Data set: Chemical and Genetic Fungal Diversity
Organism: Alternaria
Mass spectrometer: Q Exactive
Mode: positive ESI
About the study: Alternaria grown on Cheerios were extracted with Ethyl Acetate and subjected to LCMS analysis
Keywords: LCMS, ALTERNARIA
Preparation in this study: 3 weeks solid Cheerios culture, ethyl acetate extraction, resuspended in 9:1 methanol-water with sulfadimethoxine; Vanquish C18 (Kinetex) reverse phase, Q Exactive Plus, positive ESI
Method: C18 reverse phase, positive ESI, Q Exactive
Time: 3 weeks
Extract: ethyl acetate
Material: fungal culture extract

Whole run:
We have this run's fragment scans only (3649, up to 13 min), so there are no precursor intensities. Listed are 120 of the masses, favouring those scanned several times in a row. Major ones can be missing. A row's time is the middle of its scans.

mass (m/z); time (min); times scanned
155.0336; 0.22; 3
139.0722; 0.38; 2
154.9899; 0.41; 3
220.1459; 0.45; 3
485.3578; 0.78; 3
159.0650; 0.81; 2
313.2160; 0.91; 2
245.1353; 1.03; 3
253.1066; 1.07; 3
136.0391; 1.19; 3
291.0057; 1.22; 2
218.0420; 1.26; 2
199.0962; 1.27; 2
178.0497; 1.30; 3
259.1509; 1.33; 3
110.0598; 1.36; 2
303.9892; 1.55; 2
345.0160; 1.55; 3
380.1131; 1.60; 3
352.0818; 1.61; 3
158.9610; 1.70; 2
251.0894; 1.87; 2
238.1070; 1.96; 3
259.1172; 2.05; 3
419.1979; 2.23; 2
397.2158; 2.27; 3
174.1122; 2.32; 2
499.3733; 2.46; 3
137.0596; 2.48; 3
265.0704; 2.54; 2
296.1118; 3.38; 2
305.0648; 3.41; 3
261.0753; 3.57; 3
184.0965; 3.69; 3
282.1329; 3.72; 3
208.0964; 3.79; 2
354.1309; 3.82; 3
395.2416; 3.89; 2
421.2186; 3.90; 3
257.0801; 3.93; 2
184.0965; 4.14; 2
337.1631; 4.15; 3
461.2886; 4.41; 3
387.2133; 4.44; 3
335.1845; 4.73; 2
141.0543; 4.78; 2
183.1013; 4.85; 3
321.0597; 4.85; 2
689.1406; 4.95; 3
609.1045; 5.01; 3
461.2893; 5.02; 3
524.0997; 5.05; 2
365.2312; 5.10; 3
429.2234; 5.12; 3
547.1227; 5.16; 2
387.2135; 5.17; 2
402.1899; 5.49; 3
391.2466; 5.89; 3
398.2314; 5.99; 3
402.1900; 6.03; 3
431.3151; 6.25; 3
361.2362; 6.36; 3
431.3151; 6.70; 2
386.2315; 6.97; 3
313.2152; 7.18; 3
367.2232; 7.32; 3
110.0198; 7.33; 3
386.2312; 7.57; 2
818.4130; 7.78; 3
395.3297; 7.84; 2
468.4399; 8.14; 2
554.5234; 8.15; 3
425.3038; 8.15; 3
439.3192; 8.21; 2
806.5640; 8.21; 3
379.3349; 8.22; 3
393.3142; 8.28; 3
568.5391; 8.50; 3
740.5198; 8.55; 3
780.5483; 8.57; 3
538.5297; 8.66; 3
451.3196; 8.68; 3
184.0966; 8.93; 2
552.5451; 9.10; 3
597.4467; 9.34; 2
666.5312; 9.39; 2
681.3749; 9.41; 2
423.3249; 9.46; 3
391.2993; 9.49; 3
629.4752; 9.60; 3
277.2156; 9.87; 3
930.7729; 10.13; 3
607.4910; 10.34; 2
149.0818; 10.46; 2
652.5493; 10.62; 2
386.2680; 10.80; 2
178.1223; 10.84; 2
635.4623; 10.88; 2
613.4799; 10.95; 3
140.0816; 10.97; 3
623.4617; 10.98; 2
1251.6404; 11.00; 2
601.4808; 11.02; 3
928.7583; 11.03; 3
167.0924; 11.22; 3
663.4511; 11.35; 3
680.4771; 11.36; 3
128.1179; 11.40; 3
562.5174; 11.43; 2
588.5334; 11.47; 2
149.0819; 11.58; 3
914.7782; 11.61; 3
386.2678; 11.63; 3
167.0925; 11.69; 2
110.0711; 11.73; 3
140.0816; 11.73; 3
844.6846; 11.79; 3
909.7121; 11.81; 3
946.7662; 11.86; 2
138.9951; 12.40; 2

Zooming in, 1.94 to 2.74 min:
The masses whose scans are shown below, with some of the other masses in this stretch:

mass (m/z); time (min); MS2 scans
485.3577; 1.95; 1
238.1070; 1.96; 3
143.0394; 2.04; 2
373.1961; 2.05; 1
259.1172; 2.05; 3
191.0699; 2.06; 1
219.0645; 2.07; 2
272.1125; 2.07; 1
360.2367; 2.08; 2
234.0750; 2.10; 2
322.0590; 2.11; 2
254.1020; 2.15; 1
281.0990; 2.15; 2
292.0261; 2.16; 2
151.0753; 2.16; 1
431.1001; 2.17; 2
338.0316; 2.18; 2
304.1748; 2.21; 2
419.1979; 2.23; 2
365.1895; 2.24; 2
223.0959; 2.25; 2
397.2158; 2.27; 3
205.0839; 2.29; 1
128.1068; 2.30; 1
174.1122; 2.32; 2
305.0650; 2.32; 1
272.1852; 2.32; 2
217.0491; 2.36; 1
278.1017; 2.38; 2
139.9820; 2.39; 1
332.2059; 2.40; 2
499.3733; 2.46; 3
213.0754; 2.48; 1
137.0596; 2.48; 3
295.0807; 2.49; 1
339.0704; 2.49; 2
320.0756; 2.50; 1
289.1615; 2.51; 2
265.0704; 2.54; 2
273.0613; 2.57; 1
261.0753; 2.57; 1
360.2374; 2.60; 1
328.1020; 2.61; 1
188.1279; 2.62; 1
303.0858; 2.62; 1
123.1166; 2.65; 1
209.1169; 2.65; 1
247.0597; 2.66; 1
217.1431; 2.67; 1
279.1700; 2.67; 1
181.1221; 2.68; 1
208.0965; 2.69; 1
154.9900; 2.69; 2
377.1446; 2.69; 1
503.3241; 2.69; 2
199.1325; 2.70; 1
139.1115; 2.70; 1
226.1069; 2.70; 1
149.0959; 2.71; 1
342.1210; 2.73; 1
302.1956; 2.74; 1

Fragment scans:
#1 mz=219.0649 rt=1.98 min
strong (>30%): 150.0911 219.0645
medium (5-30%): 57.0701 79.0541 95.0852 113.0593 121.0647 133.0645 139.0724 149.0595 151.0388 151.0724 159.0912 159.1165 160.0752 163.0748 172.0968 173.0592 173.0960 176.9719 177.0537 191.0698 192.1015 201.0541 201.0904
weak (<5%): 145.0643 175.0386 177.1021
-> Best ion formula, uncertain: C12H11O4+.

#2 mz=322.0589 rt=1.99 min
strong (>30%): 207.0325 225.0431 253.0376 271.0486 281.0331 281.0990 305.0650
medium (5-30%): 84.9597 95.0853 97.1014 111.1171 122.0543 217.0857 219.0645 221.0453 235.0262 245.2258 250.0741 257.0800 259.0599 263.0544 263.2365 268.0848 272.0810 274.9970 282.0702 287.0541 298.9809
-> Likely siloxane background ion. This scan alone may not settle the call. Confidence 0.93.

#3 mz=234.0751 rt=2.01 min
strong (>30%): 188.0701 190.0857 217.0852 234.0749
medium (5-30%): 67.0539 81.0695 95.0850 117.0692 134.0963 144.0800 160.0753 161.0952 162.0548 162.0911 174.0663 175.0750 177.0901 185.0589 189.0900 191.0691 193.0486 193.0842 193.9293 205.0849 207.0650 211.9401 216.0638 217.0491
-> Best ion formula, uncertain: C12H12NO4+. This scan alone may not settle the call. Confidence 0.75.
Assigned peaks: 234.0749: C12H12NO4+ (precursor); 217.0491: C12H9O4+ (NH3 lost); 207.0650: C11H11O4+ (HCN lost); 193.0486: C10H9O4+ (C2H3N lost); 191.0691: C11H11O3+ (HNCO lost); 190.0857: C11H12NO2+ (CO2 lost); 188.0701: C11H10NO2+ (CH2O2 lost); 175.0750: C11H11O2+ (CHNO2 lost); 162.0911: C10H12NO+ (C2O3 lost); 162.0548: C9H8NO2+ (C3H4O2 lost); 160.0753: C10H10NO+ (C2H2O3 lost); 144.0800: C10H10N+ (C2H2O4 lost); 134.0963: C9H12N+ (C3O4 lost); 117.0692: C9H9+; 81.0695: C6H9+; 67.0539: C5H7+

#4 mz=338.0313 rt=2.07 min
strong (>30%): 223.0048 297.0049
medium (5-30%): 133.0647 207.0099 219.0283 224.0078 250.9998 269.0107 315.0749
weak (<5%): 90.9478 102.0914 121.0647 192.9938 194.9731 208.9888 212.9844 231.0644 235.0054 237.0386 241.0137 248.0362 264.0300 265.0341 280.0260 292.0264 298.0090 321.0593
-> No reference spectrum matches. Tentative formulas, best first: C14H12NO7S+ 0.18.

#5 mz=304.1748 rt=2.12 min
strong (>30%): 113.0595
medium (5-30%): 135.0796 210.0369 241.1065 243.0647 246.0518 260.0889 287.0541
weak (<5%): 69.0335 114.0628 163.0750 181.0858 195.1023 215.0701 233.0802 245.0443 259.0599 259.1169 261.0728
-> [M+NH4]+ of C14H22O6; best candidate, uncertain: C=C(C)C(=O)OCCOCCOCCOC(=O)C(=C)C. Confidence 0.63. Likely class: Carboxylic acids and derivatives.
Candidates for C14H22O6 [M+NH4]+, with the chance of each: C=C(C)C(=O)OCCOCCOCCOC(=O)C(=C)C 63%; other 37%
Assigned peaks: 241.1065: C12H17O5+; 163.0750: C10H11O2+; 135.0796: C9H11O+; 113.0595: C6H9O2+

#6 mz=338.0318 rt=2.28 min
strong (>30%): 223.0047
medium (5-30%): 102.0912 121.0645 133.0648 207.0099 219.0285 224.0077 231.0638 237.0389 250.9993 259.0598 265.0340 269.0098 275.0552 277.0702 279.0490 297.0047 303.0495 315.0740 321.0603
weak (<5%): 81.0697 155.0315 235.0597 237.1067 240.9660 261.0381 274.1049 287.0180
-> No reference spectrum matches. Tentative formulas, best first: C14H12NO7S+ 0.78. If right, neutral C14H11NO7S, [M+H]+. If C14H12NO7S+: peaks explained: 297.0047 C12H9O7S+, 279.0490 C13H11O7+, 275.0552 C14H11O6+, 265.0340 C12H9O7+, 259.0598 C14H11O5+, 237.0389 C11H9O6+, 235.0597 C12H11O5+, 231.0638 C13H11O4+, 223.0047 C10H7O4S+, 219.0285 C11H7O5+, 207.0099 C10H7O3S+, 133.0648 C9H9O+, 121.0645 C8H9O+.

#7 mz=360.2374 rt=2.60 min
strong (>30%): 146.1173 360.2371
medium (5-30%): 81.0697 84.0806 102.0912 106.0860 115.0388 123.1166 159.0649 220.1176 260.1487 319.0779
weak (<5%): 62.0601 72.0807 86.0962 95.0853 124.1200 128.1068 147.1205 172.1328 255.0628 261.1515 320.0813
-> Likely formula C18H33NO6 ([M+H]+, ion C18H34NO6+). Confidence 0.97.
Candidates for C18H33NO6 [M+H]+, with the chance of each: COC(=O)CCC(=O)OCCOCCN1C(C)(C)CC(O)CC1(C)C (in silico) 13%; COC(=O)CCC(=O)OC1CC(C)(C)N(OCC(C)(C)O)C(C)(C)C1 7%; other 80%
Assigned peaks: 360.2371: C18H34NO6+ (precursor); 260.1487: C12H22NO5+; 220.1176: C9H18NO5+; 172.1328: C9H18NO2+; 159.0649: C7H11O4+; 146.1173: C7H16NO2+; 123.1166: C9H15+; 115.0388: C5H7O3+; 106.0860: C4H12NO2+; 102.0912: C5H12NO+; 84.0806: C5H10N+; 81.0697: C6H9+

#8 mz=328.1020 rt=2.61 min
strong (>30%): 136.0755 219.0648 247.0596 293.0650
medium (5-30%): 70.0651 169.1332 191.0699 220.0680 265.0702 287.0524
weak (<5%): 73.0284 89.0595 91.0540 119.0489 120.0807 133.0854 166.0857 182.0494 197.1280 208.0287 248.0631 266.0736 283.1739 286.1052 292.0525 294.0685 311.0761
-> The ion is C14H18NO8+. Confidence 1.00.
Assigned peaks: 311.0761: C14H15O8+ (NH3 lost); 293.0650: C14H13O7+ (H2O + NH3 lost); 265.0702: C13H13O6+ (CH5NO2 lost); 247.0596: C13H11O5+; 219.0648: C12H11O4+; 191.0699: C11H11O3+; 89.0595: C4H9O2+

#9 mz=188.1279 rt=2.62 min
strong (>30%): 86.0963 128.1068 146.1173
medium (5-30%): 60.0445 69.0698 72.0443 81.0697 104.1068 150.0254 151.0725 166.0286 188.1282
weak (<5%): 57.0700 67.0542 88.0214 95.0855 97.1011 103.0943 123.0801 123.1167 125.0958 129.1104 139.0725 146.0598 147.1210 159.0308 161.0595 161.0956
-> Likely formula C9H17NO3 ([M+H]+, ion C9H18NO3+). Confidence 0.97.
Candidates for C9H17NO3 [M+H]+, with the chance of each: 5-acetamidopentyl acetate, CC(=O)NCCCCCOC(C)=O 28%; other 72%
Assigned peaks: 188.1282: C9H18NO3+ (precursor); 146.1173: C7H16NO2+ (C2H2O lost); 128.1068: C7H14NO+ (C2H4O2 lost); 104.1068: C5H14NO+ (C4H4O2 lost); 86.0963: C5H12N+; 81.0697: C6H9+; 72.0443: C3H6NO+; 69.0698: C5H9+; 60.0445: C2H6NO+; 57.0700: C4H9+

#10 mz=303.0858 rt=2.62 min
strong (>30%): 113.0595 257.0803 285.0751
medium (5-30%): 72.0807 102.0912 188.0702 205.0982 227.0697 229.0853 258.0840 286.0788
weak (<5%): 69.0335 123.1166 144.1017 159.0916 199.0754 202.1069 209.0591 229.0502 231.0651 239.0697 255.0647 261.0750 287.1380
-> Likely formula C16H14O6 ([M+H]+, ion C16H15O6+). Confidence 0.97.
Assigned peaks: 285.0751: C16H13O5+ (H2O lost); 261.0750: C14H13O5+ (C2H2O lost); 257.0803: C15H13O4+ (CH2O2 lost); 255.0647: C15H11O4+ (CH4O2 lost); 229.0853: C14H13O3+ (C2H2O3 lost); 227.0697: C14H11O3+ (C2H4O3 lost); 209.0591: C14H9O2+ (C2H6O4 lost); 113.0595: C6H9O2+

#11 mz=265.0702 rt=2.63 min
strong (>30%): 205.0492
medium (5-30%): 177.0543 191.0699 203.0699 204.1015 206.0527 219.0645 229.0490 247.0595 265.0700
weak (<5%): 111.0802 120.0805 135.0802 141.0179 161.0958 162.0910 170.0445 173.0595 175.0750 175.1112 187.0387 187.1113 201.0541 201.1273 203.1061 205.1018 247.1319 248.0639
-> The ion is C13H13O6+. Confidence 1.00.
Assigned peaks: 265.0700: C13H13O6+ (precursor); 247.0595: C13H11O5+ (H2O lost); 229.0490: C13H9O4+ (2 H2O lost); 219.0645: C12H11O4+ (CH2O2 lost); 205.0492: C11H9O4+ (C2H4O2 lost); 203.0699: C12H11O3+ (CH2O3 lost); 191.0699: C11H11O3+ (C2H2O3 lost); 187.0387: C11H7O3+ (C2H6O3 lost); 177.0543: C10H9O3+ (C3H4O3 lost); 175.0750: C11H11O2+ (C2H2O4 lost); 173.0595: C11H9O2+ (C2H4O4 lost)

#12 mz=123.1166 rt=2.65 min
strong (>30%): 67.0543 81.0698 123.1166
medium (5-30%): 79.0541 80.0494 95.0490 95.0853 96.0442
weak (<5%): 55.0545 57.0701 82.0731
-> The ion is C9H15+. Confidence 1.00.
Assigned peaks: 123.1166: C9H15+ (precursor); 95.0853: C7H11+ (C2H4 lost); 81.0698: C6H9+ (C3H6 lost); 79.0541: C6H7+ (C3H8 lost); 67.0543: C5H7+ (C4H8 lost)

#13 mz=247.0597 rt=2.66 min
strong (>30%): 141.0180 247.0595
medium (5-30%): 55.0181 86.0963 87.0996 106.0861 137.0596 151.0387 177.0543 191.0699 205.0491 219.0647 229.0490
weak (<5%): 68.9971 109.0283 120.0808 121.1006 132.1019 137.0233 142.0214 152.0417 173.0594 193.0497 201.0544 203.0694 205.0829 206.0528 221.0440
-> Level 4: C13H11O5+.
Assigned peaks: 247.0595: C13H11O5+ (precursor); 229.0490: C13H9O4+ (H2O lost); 221.0440: C11H9O5+ (C2H2 lost); 219.0647: C12H11O4+ (CO lost); 205.0491: C11H9O4+ (C2H2O lost); 203.0694: C12H11O3+ (CO2 lost); 201.0544: C12H9O3+ (CH2O2 lost); 191.0699: C11H11O3+ (C2O2 lost); 177.0543: C10H9O3+ (C3H2O2 lost); 173.0594: C11H9O2+ (C2H2O3 lost); 151.0387: C8H7O3+ (C5H4O2 lost); 141.0180: C6H5O4+; 137.0233: C7H5O3+; 109.0283: C6H5O2+; 68.9971: C3HO2+; 55.0181: C3H3O+

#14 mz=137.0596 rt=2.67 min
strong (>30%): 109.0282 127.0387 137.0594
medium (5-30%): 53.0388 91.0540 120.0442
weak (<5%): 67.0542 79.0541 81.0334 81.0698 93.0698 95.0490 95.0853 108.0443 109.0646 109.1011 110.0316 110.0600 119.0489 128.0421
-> The ion is C8H9O2+. Confidence 1.00.
Assigned peaks: 137.0594: C8H9O2+ (precursor); 119.0489: C8H7O+ (H2O lost); 109.0646: C7H9O+ (CO lost); 109.0282: C6H5O2+ (C2H4 lost); 91.0540: C7H7+ (CH2O2 lost); 81.0698: C6H9+ (C2O2 lost); 81.0334: C5H5O+ (C3H4O lost); 53.0388: C4H5+ (C4H4O2 lost)

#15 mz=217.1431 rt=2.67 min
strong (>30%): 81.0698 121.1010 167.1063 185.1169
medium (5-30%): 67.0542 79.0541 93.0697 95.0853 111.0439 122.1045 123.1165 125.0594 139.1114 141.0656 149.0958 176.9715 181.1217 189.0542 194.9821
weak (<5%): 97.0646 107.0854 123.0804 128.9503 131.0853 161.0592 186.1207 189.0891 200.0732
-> Likely formula C11H20O4 ([M+H]+, ion C11H21O4+). Confidence 0.97.
Assigned peaks: 185.1169: C10H17O3+ (CH4O lost); 181.1217: C11H17O2+ (2 H2O lost); 167.1063: C10H15O2+; 149.0958: C10H13O+; 139.1114: C9H15O+ (C2H6O3 lost); 131.0853: C10H11+; 123.1165: C9H15+ (C2H6O4 lost); 123.0804: C8H11O+; 111.0439: C6H7O2+; 107.0854: C8H11+; 97.0646: C6H9O+; 95.0853: C7H11+; 93.0697: C7H9+; 81.0698: C6H9+; 79.0541: C6H7+; 67.0542: C5H7+

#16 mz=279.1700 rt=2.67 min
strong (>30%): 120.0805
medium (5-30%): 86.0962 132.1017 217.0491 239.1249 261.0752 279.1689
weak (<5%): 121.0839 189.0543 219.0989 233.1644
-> Likely formula C15H22N2O3 ([M+H]+, ion C15H23N2O3+). Confidence 0.99.
Assigned peaks: 279.1689: C15H23N2O3+ (precursor); 233.1644: C14H21N2O+ (CH2O2 lost); 132.1017: C6H14NO2+; 120.0805: C8H10N+; 86.0962: C5H12N+

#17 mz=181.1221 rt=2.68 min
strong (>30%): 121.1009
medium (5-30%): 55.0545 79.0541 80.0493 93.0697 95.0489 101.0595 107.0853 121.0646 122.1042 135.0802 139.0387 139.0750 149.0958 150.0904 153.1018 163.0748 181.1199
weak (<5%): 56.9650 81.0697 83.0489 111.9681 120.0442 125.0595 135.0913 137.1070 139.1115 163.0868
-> Appears at about the same time as scan 15, and together they fit one molecule, C11H20O4, as [M+H]+ there and [M+H-2H2O]+ here. So this ion is probably C11H17O2+.
Assigned peaks: 181.1199: C11H17O2+ (precursor); 149.0958: C10H13O+ (CH4O lost); 139.0750: C8H11O2+ (C3H6 lost); 135.0802: C9H11O+ (C2H6O lost); 121.0646: C8H9O+ (C3H8O lost); 107.0853: C8H11+ (C3H6O2 lost); 101.0595: C5H9O2+ (C6H8 lost); 95.0489: C6H7O+ (C5H10O lost); 93.0697: C7H9+ (C4H8O2 lost); 81.0697: C6H9+; 79.0541: C6H7+; 55.0545: C4H7+

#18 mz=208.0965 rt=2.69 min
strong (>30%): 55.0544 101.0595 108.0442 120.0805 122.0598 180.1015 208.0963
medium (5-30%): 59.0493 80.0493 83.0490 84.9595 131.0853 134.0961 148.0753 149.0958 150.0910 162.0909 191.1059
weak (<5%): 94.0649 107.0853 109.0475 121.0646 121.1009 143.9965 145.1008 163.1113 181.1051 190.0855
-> The ion is C11H14NO3+. Confidence 0.99.
Assigned peaks: 208.0963: C11H14NO3+ (precursor); 180.1015: C10H14NO2+ (CO lost); 162.0909: C10H12NO+ (CH2O2 lost); 150.0910: C9H12NO+ (C2H2O2 lost); 149.0958: C10H13O+ (CHNO2 lost); 148.0753: C9H10NO+ (C2H4O2 lost); 134.0961: C9H12N+ (C2H2O3 lost); 131.0853: C10H11+ (CH3NO3 lost); 122.0598: C7H8NO+ (C4H6O2 lost); 120.0805: C8H10N+ (C3H4O3 lost); 108.0442: C6H6NO+; 101.0595: C5H9O2+; 94.0649: C6H8N+; 83.0490: C5H7O+; 80.0493: C5H6N+; 59.0493: C3H7O+; 55.0544: C4H7+

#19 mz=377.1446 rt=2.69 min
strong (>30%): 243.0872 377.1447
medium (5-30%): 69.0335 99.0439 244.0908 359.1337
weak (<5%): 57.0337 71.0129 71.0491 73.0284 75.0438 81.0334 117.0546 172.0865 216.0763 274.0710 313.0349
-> Riboflavin, C17H20N4O6, [M+H]+, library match (level 2). SMILES Cc1cc2nc3c(=O)[nH]c(=O)nc-3n(CC(O)C(O)C(O)CO)c2cc1C.
Assigned peaks: 377.1447: C17H21N4O6+ (precursor); 359.1337: C17H19N4O5+ (H2O lost); 243.0872: C12H11N4O2+; 216.0763: C11H10N3O2+; 172.0865: C10H10N3+; 117.0546: C5H9O3+; 99.0439: C5H7O2+; 81.0334: C5H5O+; 75.0438: C3H7O2+; 73.0284: C3H5O2+; 71.0491: C4H7O+; 71.0129: C3H3O2+; 69.0335: C4H5O+; 57.0337: C3H5O+

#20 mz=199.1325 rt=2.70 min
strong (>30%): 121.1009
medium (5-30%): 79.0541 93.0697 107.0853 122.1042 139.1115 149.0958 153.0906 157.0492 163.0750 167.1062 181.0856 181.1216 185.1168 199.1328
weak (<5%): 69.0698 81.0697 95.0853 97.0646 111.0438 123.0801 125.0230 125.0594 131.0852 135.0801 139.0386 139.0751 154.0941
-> Elutes with scan 15, and together they fit one molecule, C11H20O4, as [M+H]+ there and [M+H-H2O]+ here. The ion is then C11H19O3+.
Assigned peaks: 199.1328: C11H19O3+ (precursor); 185.1168: C10H17O3+ (CH2 lost); 181.1216: C11H17O2+ (H2O lost); 167.1062: C10H15O2+ (CH4O lost); 153.0906: C9H13O2+ (C2H6O lost); 149.0958: C10H13O+; 139.1115: C9H15O+ (C2H4O2 lost); 135.0801: C9H11O+; 131.0852: C10H11+; 107.0853: C8H11+ (C3H8O3 lost); 93.0697: C7H9+; 79.0541: C6H7+

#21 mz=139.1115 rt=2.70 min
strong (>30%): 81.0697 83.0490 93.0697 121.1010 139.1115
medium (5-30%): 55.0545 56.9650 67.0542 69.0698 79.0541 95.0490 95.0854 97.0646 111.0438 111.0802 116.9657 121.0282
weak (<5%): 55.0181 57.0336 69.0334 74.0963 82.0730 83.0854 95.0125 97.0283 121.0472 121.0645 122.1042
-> The ion is C9H15O+. Confidence 1.00.
Assigned peaks: 139.1115: C9H15O+ (precursor); 111.0802: C7H11O+ (C2H4 lost); 97.0646: C6H9O+ (C3H6 lost); 95.0854: C7H11+ (C2H4O lost); 95.0490: C6H7O+ (C3H8 lost); 93.0697: C7H9+ (C2H6O lost); 83.0490: C5H7O+ (C4H8 lost); 81.0697: C6H9+ (C3H6O lost); 79.0541: C6H7+ (C3H8O lost); 69.0698: C5H9+ (C4H6O lost); 69.0334: C4H5O+ (C5H10 lost); 67.0542: C5H7+ (C4H8O lost); 57.0336: C3H5O+ (C6H10 lost); 55.0545: C4H7+ (C5H8O lost); 55.0181: C3H3O+ (C6H12 lost)

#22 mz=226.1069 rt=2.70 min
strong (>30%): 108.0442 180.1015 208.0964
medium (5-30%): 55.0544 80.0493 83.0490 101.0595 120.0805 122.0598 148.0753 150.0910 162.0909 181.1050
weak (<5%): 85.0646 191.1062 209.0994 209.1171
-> Likely formula C11H15NO4 ([M+H]+, ion C11H16NO4+). Confidence 1.00.
Candidates for C11H15NO4 [M+H]+, with the chance of each: 5-[2-formyl-5-(hydroxymethyl)pyrrol-1-yl]pentanoic acid, O=Cc1ccc(CO)n1CCCCC(=O)O (in silico) 11%; other 89%
Assigned peaks: 208.0964: C11H14NO3+ (H2O lost); 180.1015: C10H14NO2+ (CH2O2 lost); 162.0909: C10H12NO+ (CH2O2 + H2O lost); 150.0910: C9H12NO+ (C2H4O3 lost); 148.0753: C9H10NO+ (C2H6O3 lost); 122.0598: C7H8NO+; 120.0805: C8H10N+; 108.0442: C6H6NO+; 101.0595: C5H9O2+; 83.0490: C5H7O+; 80.0493: C5H6N+; 55.0544: C4H7+

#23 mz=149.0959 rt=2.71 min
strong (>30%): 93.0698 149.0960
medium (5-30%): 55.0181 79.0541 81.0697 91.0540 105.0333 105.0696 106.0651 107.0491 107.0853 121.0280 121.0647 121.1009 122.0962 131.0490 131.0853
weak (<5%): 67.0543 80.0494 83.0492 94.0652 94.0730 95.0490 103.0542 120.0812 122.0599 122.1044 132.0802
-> The ion is C10H13O+. Confidence 1.00.
Assigned peaks: 149.0960: C10H13O+ (precursor); 131.0853: C10H11+ (H2O lost); 121.0647: C8H9O+ (C2H4 lost); 107.0853: C8H11+ (C2H2O lost); 107.0491: C7H7O+ (C3H6 lost); 105.0696: C8H9+ (C2H4O lost); 105.0333: C7H5O+ (C3H8 lost); 103.0542: C8H7+ (C2H6O lost); 93.0698: C7H9+ (C3H4O lost); 91.0540: C7H7+ (C3H6O lost); 81.0697: C6H9+ (C4H4O lost); 79.0541: C6H7+ (C4H6O lost); 67.0543: C5H7+ (C5H6O lost); 55.0181: C3H3O+ (C7H10 lost)

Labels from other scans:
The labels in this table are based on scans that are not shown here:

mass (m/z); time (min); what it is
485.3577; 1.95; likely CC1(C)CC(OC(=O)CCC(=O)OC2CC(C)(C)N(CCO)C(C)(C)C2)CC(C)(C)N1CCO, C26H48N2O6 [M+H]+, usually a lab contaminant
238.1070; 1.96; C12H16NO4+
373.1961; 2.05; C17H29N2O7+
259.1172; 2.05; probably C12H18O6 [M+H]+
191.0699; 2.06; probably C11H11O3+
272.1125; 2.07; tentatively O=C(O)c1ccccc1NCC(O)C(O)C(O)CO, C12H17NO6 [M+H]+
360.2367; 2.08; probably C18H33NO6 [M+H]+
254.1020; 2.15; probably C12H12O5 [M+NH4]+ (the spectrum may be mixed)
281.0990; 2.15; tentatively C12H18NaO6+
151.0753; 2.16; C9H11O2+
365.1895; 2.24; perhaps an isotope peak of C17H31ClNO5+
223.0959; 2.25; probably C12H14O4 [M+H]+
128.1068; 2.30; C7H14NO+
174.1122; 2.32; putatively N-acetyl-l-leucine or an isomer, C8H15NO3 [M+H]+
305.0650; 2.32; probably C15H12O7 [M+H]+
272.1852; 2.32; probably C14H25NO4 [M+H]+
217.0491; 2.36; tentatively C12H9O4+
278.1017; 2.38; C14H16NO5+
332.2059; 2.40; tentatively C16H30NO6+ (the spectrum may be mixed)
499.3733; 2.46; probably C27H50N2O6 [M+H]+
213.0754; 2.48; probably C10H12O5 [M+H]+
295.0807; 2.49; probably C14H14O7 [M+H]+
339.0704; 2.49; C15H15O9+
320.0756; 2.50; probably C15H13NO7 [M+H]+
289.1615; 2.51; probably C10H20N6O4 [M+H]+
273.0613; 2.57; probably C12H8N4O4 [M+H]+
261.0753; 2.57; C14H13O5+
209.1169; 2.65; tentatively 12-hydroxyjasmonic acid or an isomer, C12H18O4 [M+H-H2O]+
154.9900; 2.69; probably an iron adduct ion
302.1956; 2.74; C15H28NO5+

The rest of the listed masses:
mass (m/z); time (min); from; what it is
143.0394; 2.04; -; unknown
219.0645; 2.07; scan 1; tentatively C12H11O4+
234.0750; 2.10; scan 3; tentatively C12H12NO4+
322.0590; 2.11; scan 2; probably a siloxane background ion
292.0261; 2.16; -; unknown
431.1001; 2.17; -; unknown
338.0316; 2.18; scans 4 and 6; unknown
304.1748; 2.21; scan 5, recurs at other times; tentatively C=C(C)C(=O)OCCOCCOCCOC(=O)C(=C)C, C14H22O6 [M+NH4]+, usually a lab contaminant (perhaps background, or a peak's tail)
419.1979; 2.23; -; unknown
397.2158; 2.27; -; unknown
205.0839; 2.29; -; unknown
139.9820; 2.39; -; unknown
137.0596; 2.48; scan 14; C8H9O2+
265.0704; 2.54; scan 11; C13H13O6+
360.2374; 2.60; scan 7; probably C18H33NO6 [M+H]+
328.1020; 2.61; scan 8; C14H18NO8+
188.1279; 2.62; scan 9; probably C9H17NO3 [M+H]+
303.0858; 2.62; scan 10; probably C16H14O6 [M+H]+
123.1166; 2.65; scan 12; C9H15+
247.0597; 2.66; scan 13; C13H11O5+
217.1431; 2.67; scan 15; probably C11H20O4 [M+H]+
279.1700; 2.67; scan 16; probably C15H22N2O3 [M+H]+
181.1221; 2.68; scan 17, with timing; probably [M+H-2H2O]+ of the molecule that gives 217.1431 (C11H20O4)
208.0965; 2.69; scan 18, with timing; probably [M+H-H2O]+ of the molecule that gives 226.1069 (C11H15NO4)
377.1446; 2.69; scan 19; putatively Riboflavin, C17H20N4O6 [M+H]+
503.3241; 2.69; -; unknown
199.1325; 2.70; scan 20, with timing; probably [M+H-H2O]+ of the molecule that gives 217.1431 (C11H20O4)
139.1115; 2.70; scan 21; C9H15O+
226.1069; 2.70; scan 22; probably C11H15NO4 [M+H]+
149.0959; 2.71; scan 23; C10H13O+
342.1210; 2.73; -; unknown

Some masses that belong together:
- At 2.67 min, 3 masses probably come from one molecule, C11H20O4: 217.1431 [M+H]+, 199.1325 [M+H-H2O]+ and 181.1221 [M+H-2H2O]+.
- At 2.70 min, 2 masses probably come from one molecule, C11H15NO4: 226.1069 [M+H]+ and 208.0965 [M+H-H2O]+.